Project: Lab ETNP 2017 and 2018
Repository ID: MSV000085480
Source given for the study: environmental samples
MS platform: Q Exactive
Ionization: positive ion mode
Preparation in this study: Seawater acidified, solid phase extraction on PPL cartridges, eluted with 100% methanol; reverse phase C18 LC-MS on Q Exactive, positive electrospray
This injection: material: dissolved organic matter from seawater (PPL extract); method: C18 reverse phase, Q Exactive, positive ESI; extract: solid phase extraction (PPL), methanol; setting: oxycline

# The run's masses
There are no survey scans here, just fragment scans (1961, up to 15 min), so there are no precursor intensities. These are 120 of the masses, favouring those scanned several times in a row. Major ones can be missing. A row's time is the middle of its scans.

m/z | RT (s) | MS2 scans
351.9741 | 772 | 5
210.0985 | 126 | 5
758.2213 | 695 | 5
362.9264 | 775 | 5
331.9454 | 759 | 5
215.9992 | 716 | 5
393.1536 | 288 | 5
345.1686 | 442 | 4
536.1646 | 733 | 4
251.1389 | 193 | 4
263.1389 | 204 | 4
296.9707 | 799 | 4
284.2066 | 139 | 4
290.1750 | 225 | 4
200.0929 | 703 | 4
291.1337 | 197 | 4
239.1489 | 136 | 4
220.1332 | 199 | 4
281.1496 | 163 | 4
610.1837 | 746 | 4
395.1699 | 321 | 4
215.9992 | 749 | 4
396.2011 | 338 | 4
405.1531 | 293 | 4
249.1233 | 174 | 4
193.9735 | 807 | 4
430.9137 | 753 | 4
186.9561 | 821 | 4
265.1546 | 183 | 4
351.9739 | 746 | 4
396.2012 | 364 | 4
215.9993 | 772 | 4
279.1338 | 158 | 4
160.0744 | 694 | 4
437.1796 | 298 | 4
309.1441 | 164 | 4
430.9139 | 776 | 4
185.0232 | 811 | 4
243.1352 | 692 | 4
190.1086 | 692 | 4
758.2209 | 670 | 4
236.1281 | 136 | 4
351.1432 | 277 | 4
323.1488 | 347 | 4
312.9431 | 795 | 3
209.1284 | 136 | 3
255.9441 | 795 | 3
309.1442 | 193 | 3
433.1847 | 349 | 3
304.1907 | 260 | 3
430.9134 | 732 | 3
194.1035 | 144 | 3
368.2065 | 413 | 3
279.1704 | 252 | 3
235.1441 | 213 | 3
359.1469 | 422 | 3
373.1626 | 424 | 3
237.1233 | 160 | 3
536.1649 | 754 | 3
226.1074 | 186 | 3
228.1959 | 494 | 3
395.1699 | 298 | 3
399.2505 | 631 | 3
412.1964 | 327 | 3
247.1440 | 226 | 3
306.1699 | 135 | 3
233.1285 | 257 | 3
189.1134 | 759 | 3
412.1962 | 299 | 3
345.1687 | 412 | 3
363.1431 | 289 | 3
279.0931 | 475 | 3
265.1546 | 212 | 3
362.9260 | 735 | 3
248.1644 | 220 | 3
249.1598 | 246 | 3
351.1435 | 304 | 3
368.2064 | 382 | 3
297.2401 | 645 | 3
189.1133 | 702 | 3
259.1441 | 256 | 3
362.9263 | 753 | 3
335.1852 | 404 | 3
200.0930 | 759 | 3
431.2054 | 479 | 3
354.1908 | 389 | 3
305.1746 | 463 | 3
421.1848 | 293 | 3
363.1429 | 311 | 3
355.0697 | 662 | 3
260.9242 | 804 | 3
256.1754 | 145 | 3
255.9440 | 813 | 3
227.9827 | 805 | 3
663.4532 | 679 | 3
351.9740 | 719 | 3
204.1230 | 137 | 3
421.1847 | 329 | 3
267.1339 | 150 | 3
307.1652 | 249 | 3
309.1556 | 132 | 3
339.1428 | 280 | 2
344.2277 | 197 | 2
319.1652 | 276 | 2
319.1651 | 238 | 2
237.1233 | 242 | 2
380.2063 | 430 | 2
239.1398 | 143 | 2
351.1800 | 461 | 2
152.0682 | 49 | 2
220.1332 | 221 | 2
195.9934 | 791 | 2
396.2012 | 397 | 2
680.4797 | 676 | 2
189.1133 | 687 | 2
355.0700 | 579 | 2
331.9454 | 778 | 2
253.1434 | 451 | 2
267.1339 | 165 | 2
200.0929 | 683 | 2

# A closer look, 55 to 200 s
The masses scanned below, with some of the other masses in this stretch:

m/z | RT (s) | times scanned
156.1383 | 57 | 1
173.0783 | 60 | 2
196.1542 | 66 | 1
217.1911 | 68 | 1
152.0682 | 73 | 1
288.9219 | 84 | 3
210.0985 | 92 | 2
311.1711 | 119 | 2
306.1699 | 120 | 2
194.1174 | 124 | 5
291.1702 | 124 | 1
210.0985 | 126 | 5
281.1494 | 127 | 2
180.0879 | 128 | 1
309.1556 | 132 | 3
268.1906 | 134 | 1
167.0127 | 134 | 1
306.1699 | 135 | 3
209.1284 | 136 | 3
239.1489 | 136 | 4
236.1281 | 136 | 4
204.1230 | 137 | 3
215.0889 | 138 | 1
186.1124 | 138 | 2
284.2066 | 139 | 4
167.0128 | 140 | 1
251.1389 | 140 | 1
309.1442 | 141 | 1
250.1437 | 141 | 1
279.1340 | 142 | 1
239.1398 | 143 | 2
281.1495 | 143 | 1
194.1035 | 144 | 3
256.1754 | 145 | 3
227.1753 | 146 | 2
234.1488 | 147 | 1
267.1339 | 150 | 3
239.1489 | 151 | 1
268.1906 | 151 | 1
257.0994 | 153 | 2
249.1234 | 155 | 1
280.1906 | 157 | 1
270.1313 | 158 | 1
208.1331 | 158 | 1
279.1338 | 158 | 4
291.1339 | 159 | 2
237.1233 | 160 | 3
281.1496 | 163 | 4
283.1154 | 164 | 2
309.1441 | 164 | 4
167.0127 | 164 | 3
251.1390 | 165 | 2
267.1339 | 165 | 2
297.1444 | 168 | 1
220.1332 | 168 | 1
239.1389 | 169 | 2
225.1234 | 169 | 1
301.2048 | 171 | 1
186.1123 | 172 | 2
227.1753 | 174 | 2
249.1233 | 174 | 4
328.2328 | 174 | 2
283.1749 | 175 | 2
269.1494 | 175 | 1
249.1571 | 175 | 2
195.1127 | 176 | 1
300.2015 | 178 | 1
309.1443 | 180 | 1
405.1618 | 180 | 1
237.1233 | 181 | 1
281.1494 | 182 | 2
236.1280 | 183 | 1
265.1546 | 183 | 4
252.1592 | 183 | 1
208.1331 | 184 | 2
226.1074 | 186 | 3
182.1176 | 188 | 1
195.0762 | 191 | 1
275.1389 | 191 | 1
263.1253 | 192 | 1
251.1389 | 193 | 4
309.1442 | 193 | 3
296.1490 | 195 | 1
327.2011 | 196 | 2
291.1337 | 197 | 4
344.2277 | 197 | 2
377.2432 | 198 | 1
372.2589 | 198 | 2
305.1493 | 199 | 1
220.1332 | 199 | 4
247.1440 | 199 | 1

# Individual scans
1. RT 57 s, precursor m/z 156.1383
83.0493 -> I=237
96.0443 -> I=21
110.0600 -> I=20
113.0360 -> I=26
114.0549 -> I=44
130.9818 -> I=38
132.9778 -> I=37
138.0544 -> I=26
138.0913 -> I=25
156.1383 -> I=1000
The ion is C9H18NO+.
Assigned peaks:
m/z 156.1383 C9H18NO+ precursor
m/z 83.0493 C5H7O+

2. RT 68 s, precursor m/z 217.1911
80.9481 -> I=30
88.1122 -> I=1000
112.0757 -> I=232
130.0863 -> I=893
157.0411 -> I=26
Ion formula probably C11H25N2O2+.
Assigned peaks:
m/z 130.0863 C6H12NO2+
m/z 112.0757 C6H10NO+
m/z 88.1122 C5H14N+

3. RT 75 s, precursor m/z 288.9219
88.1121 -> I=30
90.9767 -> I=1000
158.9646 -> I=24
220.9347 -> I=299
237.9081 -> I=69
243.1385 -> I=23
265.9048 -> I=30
Reads as inorganic or metal-containing ion.

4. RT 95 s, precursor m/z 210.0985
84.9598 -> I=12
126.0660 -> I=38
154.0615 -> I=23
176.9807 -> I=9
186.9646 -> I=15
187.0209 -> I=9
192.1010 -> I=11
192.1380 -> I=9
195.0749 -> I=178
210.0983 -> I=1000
Likely formula C8H11N5O2 ([M+H]+, ion C8H12N5O2+). Likely class: Imidazopyrimidines.
Candidates for C8H11N5O2 [M+H]+, with the chance of each:
8-hydroxy-6-imino-1,3,9-trimethylpurin-2-one, Cn1c(=N)c2nc(O)n(C)c2n(C)c1=O, p=8%
2-amino-6-methoxy-7,9-dimethylpurin-8-one, COc1nc(N)nc2c1n(C)c(=O)n2C, p=6%
8-Aminocaffeine, Cn1c(=O)c2c(nc(N)n2C)n(C)c1=O, p=4%
Cn1c(=O)c2c(nc(O)n2C)n(C)c1=N (in silico), p=3%
other, p=79%
Assigned peaks:
m/z 210.0983 C8H12N5O2+ precursor
m/z 195.0749 C7H9N5O2+•
m/z 154.0615 C6H8N3O2+
m/z 126.0660 C5H8N3O+

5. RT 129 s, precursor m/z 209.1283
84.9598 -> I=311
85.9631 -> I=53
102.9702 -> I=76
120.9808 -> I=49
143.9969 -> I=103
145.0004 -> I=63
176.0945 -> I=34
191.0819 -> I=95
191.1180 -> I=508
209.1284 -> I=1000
Ion formula probably C11H17N2O2+.

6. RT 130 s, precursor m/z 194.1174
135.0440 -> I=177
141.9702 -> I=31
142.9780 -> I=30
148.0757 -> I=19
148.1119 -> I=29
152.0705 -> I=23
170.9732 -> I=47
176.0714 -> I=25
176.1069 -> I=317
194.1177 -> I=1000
Likely formula C11H15NO2 ([M+H]+, ion C11H16NO2+).
Candidates for C11H15NO2 [M+H]+, with the chance of each:
2-phenyl-2-(propylamino)acetic acid, CCCNC(C(=O)O)c1ccccc1, p=13%
2-phenyl-2-(trimethylazaniumyl)acetate, C[N+](C)(C)C(C(=O)[O-])c1ccccc1, p=7%
other, p=80%
Assigned peaks:
m/z 194.1177 C11H16NO2+ precursor
m/z 176.1069 C11H14NO+
m/z 152.0705 C8H10NO2+
m/z 148.1119 C10H14N+
m/z 148.0757 C9H10NO+
m/z 135.0440 C8H7O2+

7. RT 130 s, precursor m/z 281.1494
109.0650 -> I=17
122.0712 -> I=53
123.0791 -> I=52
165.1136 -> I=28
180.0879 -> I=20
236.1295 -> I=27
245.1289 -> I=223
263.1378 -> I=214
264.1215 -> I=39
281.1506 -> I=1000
The ion is C14H21N2O4+.

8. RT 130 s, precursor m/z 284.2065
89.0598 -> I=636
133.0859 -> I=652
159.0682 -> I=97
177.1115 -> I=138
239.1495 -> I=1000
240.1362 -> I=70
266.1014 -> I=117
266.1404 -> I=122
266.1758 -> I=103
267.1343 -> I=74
Tentatively 3,6,9,12,15-Pentaoxaheptadecan-1-ol, CCOCCOCCOCCOCCOCCO (C12H26O6, [M+NH4]+). Likely class: Organooxygen compounds.
Candidates for C12H26O6 [M+NH4]+, with the chance of each:
3,6,9,12,15-Pentaoxaheptadecan-1-ol, CCOCCOCCOCCOCCOCCO, p=52%
other, p=48%
Assigned peaks:
m/z 239.1495 C10H23O6+
m/z 133.0859 C6H13O3+
m/z 89.0598 C4H9O2+

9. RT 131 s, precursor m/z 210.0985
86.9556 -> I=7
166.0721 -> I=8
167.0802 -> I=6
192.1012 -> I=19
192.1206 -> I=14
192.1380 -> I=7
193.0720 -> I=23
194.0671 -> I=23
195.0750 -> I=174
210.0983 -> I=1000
Likely formula C8H11N5O2 ([M+H]+, ion C8H12N5O2+).
Candidates for C8H11N5O2 [M+H]+, with the chance of each:
2-amino-6-methoxy-7,9-dimethylpurin-8-one, COc1nc(N)nc2c1n(C)c(=O)n2C, p=9%
8-hydroxy-6-imino-1,3,9-trimethylpurin-2-one, Cn1c(=N)c2nc(O)n(C)c2n(C)c1=O, p=5%
other, p=86%
Assigned peaks:
m/z 210.0983 C8H12N5O2+ precursor
m/z 195.0750 C7H9N5O2+•
m/z 194.0671 C7H8N5O2+
m/z 193.0720 C8H9N4O2+
m/z 166.0721 C6H8N5O+

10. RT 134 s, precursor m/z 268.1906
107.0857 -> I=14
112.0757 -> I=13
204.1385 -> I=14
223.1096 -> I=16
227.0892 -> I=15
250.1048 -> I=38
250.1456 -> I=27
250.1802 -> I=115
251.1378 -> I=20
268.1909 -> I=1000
Likely formula C15H25NO3 ([M+H]+, ion C15H26NO3+).

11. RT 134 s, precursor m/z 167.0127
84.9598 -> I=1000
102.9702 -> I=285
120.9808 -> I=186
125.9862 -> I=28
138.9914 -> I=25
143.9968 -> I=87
Reads as inorganic or metal-containing ion.

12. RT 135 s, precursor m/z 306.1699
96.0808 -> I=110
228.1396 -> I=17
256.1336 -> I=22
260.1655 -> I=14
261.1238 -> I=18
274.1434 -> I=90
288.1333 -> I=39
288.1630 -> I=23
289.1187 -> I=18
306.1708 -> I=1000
Ion formula probably C17H24NO4+.
Assigned peaks:
m/z 306.1708 C17H24NO4+ precursor
m/z 274.1434 C16H20NO3+
m/z 260.1655 C16H22NO2+
m/z 256.1336 C16H18NO2+
m/z 96.0808 C6H10N+

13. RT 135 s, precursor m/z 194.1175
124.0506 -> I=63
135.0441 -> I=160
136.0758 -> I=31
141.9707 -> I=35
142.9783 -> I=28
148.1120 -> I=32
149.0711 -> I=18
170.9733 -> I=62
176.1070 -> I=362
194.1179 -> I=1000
Likely formula C11H15NO2 ([M+H]+, ion C11H16NO2+).
Assigned peaks:
m/z 194.1179 C11H16NO2+ precursor
m/z 176.1070 C11H14NO+
m/z 148.1120 C10H14N+
m/z 136.0758 C8H10NO+
m/z 135.0441 C8H7O2+

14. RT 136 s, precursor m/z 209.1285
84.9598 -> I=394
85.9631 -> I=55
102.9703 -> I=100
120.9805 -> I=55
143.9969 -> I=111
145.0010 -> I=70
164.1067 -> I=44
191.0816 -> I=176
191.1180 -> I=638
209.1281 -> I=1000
Ion formula probably C11H17N2O2+.

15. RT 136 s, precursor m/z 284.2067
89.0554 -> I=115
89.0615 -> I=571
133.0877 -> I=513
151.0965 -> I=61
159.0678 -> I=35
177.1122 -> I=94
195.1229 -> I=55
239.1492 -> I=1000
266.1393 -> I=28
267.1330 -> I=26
The ion is C12H30NO6+. Likely class: Organooxygen compounds. A better scan would help confirm this.
Assigned peaks:
m/z 239.1492 C10H23O6+
m/z 195.1229 C8H19O5+
m/z 151.0965 C6H15O4+

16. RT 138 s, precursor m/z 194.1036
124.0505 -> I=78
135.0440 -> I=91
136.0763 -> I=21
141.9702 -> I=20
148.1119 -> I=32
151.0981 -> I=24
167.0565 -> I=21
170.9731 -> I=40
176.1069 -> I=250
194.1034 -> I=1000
The ion is C8H12N5O+. A better scan would help confirm this.

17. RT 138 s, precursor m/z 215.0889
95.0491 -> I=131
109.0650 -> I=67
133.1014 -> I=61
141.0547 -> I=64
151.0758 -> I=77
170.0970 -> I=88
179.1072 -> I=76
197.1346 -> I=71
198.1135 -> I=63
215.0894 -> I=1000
Ion formula probably C8H16NaO5+. The call may need more than this one scan.

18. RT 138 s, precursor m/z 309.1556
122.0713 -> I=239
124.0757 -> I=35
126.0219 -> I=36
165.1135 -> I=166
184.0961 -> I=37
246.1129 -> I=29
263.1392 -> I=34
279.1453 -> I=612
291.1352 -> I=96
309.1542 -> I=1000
Ion formula probably C14H21N4O4+. A better scan would help confirm this.
Assigned peaks:
m/z 309.1542 C14H21N4O4+ precursor
m/z 279.1453 C13H19N4O3+
m/z 184.0961 C9H14NO3+
m/z 165.1135 C8H13N4+
m/z 122.0713 C6H8N3+

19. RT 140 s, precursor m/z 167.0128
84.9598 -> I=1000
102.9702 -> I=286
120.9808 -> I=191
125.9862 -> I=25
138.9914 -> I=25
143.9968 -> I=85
Reads as inorganic or metal-containing ion.

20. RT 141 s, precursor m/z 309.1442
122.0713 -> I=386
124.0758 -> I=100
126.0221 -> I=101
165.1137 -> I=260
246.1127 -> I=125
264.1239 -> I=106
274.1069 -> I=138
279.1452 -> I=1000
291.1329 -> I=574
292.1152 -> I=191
Precursor loses H2O to 291.1329, H2O + NH3 to 274.1069, CH3NO to 264.1239. Fragments with one fitting formula: 165.1137 C8H13N4+, 124.0758 C7H10NO+, 122.0713 C6H8N3+.

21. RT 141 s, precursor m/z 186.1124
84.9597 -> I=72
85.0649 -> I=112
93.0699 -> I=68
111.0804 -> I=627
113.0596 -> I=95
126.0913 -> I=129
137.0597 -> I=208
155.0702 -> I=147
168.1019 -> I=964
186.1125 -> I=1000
The ion is C9H16NO3+.
Assigned peaks:
m/z 186.1125 C9H16NO3+ precursor
m/z 168.1019 C9H14NO2+
m/z 155.0702 C8H11O3+
m/z 137.0597 C8H9O2+
m/z 126.0913 C7H12NO+
m/z 113.0596 C6H9O2+
m/z 111.0804 C7H11O+
m/z 93.0699 C7H9+
m/z 85.0649 C5H9O+

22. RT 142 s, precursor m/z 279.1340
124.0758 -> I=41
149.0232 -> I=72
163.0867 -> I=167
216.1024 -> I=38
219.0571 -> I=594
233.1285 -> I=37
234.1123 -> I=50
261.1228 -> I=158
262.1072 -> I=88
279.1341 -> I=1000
The ion is C14H19N2O4+. A better scan would help confirm this.

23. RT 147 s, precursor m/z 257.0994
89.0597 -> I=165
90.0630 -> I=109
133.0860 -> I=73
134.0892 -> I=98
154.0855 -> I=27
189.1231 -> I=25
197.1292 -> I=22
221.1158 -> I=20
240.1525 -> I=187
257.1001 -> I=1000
The ion is C10H18NaO6+. Another ion of the same compound would help confirm this.

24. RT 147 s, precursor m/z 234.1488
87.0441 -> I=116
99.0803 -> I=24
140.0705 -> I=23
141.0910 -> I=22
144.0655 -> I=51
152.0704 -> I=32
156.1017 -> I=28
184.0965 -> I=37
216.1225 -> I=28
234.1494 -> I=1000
The ion is C14H20NO2+.
Assigned peaks:
m/z 234.1494 C14H20NO2+ precursor
m/z 156.1017 C8H14NO2+
m/z 152.0704 C8H10NO2+
m/z 141.0910 C8H13O2+
m/z 140.0705 C7H10NO2+
m/z 99.0803 C6H11O+
m/z 87.0441 C4H7O2+

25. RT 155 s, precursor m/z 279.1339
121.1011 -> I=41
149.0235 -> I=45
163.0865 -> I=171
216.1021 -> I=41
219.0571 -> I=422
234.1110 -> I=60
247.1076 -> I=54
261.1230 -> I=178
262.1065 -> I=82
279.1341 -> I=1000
The ion is C14H19N2O4+. A better scan would help confirm this.

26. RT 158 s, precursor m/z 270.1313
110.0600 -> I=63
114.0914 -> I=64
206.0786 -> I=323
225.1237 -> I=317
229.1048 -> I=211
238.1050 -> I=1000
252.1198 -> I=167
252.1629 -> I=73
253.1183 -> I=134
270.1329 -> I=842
Precursor loses H2O to 252.1198, CH4O to 238.1050. Fragments with one fitting formula: 114.0914 C6H12NO+.

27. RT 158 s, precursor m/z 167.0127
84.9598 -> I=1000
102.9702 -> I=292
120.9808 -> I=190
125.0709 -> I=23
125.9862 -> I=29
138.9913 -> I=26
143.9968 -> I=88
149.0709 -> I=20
Reads as inorganic or metal-containing ion.

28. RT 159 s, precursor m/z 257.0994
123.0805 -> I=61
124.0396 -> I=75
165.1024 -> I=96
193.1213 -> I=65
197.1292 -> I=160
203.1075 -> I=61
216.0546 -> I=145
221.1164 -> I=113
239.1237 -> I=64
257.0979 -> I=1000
Fragments with one fitting formula: 165.1024 C9H13N2O+, 124.0396 C6H6NO2+.

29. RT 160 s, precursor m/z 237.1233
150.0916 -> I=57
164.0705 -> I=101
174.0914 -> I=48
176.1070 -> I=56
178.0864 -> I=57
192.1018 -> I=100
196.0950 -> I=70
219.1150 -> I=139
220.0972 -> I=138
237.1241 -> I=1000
The ion is C12H17N2O3+.
Assigned peaks:
m/z 237.1241 C12H17N2O3+ precursor
m/z 220.0972 C12H14NO3+
m/z 192.1018 C11H14NO2+
m/z 178.0864 C10H12NO2+
m/z 176.1070 C11H14NO+
m/z 174.0914 C11H12NO+
m/z 164.0705 C9H10NO2+
m/z 150.0916 C9H12NO+

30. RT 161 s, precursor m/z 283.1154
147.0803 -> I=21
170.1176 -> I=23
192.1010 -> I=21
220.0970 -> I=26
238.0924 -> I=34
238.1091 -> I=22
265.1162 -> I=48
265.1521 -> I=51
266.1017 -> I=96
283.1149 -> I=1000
Ion formula probably C12H20NaO6+. Another ion of the same compound would help confirm this.

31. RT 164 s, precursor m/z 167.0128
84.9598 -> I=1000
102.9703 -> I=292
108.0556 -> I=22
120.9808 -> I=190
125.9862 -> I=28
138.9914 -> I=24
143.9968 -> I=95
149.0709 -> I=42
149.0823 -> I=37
Reads as inorganic or metal-containing ion.

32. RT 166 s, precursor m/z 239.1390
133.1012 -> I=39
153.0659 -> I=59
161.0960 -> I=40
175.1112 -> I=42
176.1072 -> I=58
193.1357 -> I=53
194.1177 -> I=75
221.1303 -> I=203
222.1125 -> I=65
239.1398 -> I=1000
The ion is C12H19N2O3+.
Assigned peaks:
m/z 239.1398 C12H19N2O3+ precursor
m/z 222.1125 C12H16NO3+
m/z 194.1177 C11H16NO2+
m/z 176.1072 C11H14NO+
m/z 161.0960 C11H13O+
m/z 153.0659 C7H9N2O2+
m/z 133.1012 C10H13+

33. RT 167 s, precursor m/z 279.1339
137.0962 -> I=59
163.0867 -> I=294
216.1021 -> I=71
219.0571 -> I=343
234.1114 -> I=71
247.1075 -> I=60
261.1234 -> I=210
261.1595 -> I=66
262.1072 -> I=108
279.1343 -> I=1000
The ion is C14H19N2O4+. A better scan would help confirm this.
Assigned peaks:
m/z 279.1343 C14H19N2O4+ precursor
m/z 262.1072 C14H16NO4+
m/z 261.1234 C14H17N2O3+
m/z 247.1075 C13H15N2O3+
m/z 216.1021 C13H14NO2+
m/z 163.0867 C9H11N2O+
m/z 137.0962 C9H13O+

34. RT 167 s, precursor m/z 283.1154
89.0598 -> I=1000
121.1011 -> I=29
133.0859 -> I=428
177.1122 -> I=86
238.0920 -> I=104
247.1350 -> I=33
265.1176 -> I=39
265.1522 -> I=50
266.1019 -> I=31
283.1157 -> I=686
Ion formula probably C12H20NaO6+. The call may need more than this one scan.
Assigned peaks:
m/z 283.1157 C12H20NaO6+ precursor
m/z 177.1122 C8H17O4+
m/z 133.0859 C6H13O3+
m/z 89.0598 C4H9O2+

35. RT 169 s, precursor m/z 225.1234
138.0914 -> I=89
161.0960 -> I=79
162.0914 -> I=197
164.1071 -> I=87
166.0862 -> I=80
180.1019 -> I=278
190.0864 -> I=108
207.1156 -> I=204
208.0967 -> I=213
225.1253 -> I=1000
Precursor loses NH3 to 208.0967, H2O + NH3 to 190.0864, CH3NO to 180.1019. Fragments with one fitting formula: 164.1071 C10H14NO+, 138.0914 C8H12NO+.

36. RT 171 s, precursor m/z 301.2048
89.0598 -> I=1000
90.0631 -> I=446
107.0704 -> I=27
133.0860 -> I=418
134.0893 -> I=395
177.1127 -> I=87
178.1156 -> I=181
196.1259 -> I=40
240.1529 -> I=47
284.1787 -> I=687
Ion formula probably C12H30NO7+. The selected precursor is its M+1 isotope peak.

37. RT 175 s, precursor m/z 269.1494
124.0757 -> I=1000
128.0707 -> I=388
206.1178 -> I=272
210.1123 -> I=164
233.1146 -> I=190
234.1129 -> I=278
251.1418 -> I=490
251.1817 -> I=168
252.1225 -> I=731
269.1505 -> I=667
Ion formula probably C13H21N2O4+.
Assigned peaks:
m/z 269.1505 C13H21N2O4+ precursor
m/z 252.1225 C13H18NO4+
m/z 234.1129 C13H16NO3+
m/z 210.1123 C11H16NO3+
m/z 206.1178 C12H16NO2+
m/z 128.0707 C6H10NO2+
m/z 124.0757 C7H10NO+

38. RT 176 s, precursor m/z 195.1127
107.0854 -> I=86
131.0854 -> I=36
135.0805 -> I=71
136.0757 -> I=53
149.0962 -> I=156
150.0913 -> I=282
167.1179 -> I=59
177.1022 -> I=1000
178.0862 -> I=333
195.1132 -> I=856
The ion is C10H15N2O2+.
Assigned peaks:
m/z 195.1132 C10H15N2O2+ precursor
m/z 178.0862 C10H12NO2+
m/z 177.1022 C10H13N2O+
m/z 167.1179 C9H15N2O+
m/z 150.0913 C9H12NO+
m/z 136.0757 C8H10NO+
m/z 135.0805 C9H11O+
m/z 107.0854 C8H11+

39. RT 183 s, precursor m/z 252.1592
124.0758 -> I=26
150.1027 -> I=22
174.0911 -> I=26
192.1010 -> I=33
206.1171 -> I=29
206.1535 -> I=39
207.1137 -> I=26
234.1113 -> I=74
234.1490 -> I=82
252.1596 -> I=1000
The ion is C14H22NO3+.
Assigned peaks:
m/z 252.1596 C14H22NO3+ precursor
m/z 234.1490 C14H20NO2+
m/z 206.1535 C13H20NO+
m/z 206.1171 C12H16NO2+
m/z 192.1010 C11H14NO2+
m/z 174.0911 C11H12NO+
m/z 124.0758 C7H10NO+

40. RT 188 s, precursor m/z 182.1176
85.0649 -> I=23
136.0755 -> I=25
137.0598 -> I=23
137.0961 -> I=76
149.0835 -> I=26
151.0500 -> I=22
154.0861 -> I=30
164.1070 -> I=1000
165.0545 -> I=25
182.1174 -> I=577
Likely formula C10H15NO2 ([M+H]+, ion C10H16NO2+).
Assigned peaks:
m/z 182.1174 C10H16NO2+ precursor
m/z 164.1070 C10H14NO+
m/z 137.0961 C9H13O+

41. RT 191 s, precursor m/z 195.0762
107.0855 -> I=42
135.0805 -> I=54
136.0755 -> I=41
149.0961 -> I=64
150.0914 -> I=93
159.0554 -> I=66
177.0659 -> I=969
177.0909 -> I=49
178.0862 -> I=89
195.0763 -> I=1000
Likely formula C9H10N2O3 ([M+H]+, ion C9H11N2O3+).
Assigned peaks:
m/z 195.0763 C9H11N2O3+ precursor
m/z 177.0659 C9H9N2O2+
m/z 159.0554 C9H7N2O+
m/z 136.0755 C8H10NO+
m/z 107.0855 C8H11+

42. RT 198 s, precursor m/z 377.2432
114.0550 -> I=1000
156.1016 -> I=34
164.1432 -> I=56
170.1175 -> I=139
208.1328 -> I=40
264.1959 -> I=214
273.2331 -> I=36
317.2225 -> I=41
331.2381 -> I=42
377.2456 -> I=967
The ion is C21H33N2O4+.
Assigned peaks:
m/z 377.2456 C21H33N2O4+ precursor
m/z 331.2381 C20H31N2O2+
m/z 317.2225 C19H29N2O2+
m/z 264.1959 C16H26NO2+
m/z 208.1328 C12H18NO2+
m/z 170.1175 C9H16NO2+
m/z 164.1432 C11H18N+
m/z 114.0550 C5H8NO2+

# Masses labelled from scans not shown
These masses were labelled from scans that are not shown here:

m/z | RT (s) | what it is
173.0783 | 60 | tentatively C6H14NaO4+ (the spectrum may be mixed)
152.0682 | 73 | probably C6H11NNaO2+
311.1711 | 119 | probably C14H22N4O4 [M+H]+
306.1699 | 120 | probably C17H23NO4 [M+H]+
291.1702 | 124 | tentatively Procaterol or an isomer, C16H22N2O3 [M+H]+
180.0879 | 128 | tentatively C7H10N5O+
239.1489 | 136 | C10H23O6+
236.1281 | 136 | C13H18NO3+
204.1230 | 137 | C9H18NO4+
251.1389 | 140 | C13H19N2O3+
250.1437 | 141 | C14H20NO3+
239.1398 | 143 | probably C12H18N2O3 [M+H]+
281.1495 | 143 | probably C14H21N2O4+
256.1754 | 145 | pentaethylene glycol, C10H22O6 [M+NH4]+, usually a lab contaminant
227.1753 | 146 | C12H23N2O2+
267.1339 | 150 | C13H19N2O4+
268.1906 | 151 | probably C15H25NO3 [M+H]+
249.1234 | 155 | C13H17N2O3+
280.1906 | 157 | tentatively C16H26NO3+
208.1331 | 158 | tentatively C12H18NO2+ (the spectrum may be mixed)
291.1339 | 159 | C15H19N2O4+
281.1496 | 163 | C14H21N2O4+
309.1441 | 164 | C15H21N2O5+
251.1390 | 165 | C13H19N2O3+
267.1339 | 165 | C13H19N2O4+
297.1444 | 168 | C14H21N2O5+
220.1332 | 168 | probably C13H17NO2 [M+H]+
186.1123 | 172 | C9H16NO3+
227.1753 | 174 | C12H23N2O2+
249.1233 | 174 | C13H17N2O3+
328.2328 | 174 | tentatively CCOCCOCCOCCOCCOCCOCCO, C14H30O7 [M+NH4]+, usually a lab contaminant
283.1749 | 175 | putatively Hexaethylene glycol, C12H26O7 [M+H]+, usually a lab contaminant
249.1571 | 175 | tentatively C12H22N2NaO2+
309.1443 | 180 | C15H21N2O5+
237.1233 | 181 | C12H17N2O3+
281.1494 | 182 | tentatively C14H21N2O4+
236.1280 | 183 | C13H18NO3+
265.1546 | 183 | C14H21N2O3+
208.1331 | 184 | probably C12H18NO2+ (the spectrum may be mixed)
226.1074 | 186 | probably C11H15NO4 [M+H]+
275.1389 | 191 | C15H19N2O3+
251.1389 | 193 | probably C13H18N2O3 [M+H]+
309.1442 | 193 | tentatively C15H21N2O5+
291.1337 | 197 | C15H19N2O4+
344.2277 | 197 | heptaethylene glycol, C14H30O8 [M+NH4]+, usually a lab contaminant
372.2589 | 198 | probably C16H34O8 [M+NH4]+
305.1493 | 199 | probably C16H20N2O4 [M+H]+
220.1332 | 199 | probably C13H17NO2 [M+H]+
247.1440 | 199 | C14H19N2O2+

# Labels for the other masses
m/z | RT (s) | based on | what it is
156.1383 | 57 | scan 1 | C9H18NO+
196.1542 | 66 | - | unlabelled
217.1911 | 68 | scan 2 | tentatively C11H25N2O2+
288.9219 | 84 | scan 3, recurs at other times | probably an inorganic or metal-containing ion (perhaps background, or a peak's tail)
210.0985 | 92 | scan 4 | probably C8H11N5O2 [M+H]+
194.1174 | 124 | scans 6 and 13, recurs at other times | probably C11H15NO2 [M+H]+ (perhaps background, or a peak's tail)
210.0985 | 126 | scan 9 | probably C8H11N5O2 [M+H]+
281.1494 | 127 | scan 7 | probably C14H21N2O4+
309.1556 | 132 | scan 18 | tentatively C14H21N4O4+
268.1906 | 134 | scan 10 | probably C15H25NO3 [M+H]+
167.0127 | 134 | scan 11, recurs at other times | probably an inorganic or metal-containing ion (perhaps background, or a peak's tail)
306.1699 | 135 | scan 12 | tentatively C17H24NO4+
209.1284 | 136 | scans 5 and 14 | tentatively C11H17N2O2+
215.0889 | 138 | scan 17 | tentatively C8H16NaO5+
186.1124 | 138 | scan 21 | C9H16NO3+
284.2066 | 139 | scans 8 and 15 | tentatively 3,6,9,12,15-Pentaoxaheptadecan-1-ol, C12H26O6 [M+NH4]+, usually a lab contaminant
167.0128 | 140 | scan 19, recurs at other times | probably an inorganic or metal-containing ion (perhaps background, or a peak's tail)
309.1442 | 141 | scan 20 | unlabelled
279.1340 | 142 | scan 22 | probably C14H19N2O4+
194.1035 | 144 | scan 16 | probably C8H12N5O+
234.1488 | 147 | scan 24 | C14H20NO2+
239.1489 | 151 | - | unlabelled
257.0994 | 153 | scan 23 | probably C10H18NaO6+
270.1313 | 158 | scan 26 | unlabelled
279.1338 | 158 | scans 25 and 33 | probably C14H19N2O4+
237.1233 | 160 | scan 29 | C12H17N2O3+
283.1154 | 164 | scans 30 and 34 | tentatively C12H20NaO6+
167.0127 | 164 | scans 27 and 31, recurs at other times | probably an inorganic or metal-containing ion (perhaps background, or a peak's tail)
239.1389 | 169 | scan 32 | C12H19N2O3+
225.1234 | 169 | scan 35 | unlabelled
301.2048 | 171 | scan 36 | perhaps an isotope peak of C12H30NO7+
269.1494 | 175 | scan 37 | tentatively C13H21N2O4+
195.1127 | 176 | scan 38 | C10H15N2O2+
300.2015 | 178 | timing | probably [M+NH4]+ of the molecule that gives 283.1749 (putatively Hexaethylene glycol), usually a lab contaminant
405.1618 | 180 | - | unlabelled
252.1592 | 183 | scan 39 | C14H22NO3+
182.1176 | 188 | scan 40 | probably C10H15NO2 [M+H]+
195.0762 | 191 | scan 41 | probably C9H10N2O3 [M+H]+
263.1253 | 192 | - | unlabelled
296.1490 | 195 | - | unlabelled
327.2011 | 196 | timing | probably [M+H]+ of the molecule that gives 344.2277 (heptaethylene glycol), usually a lab contaminant
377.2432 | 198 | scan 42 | C21H33N2O4+

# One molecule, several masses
- At 175 s, 2 masses probably come from one molecule, putatively Hexaethylene glycol (C12H26O7), usually a lab contaminant: 283.1749 [M+H]+ and 300.2015 [M+NH4]+.
- At 197 s, 2 masses probably come from one molecule, heptaethylene glycol (C14H30O8), usually a lab contaminant: 344.2277 [M+NH4]+ and 327.2011 [M+H]+.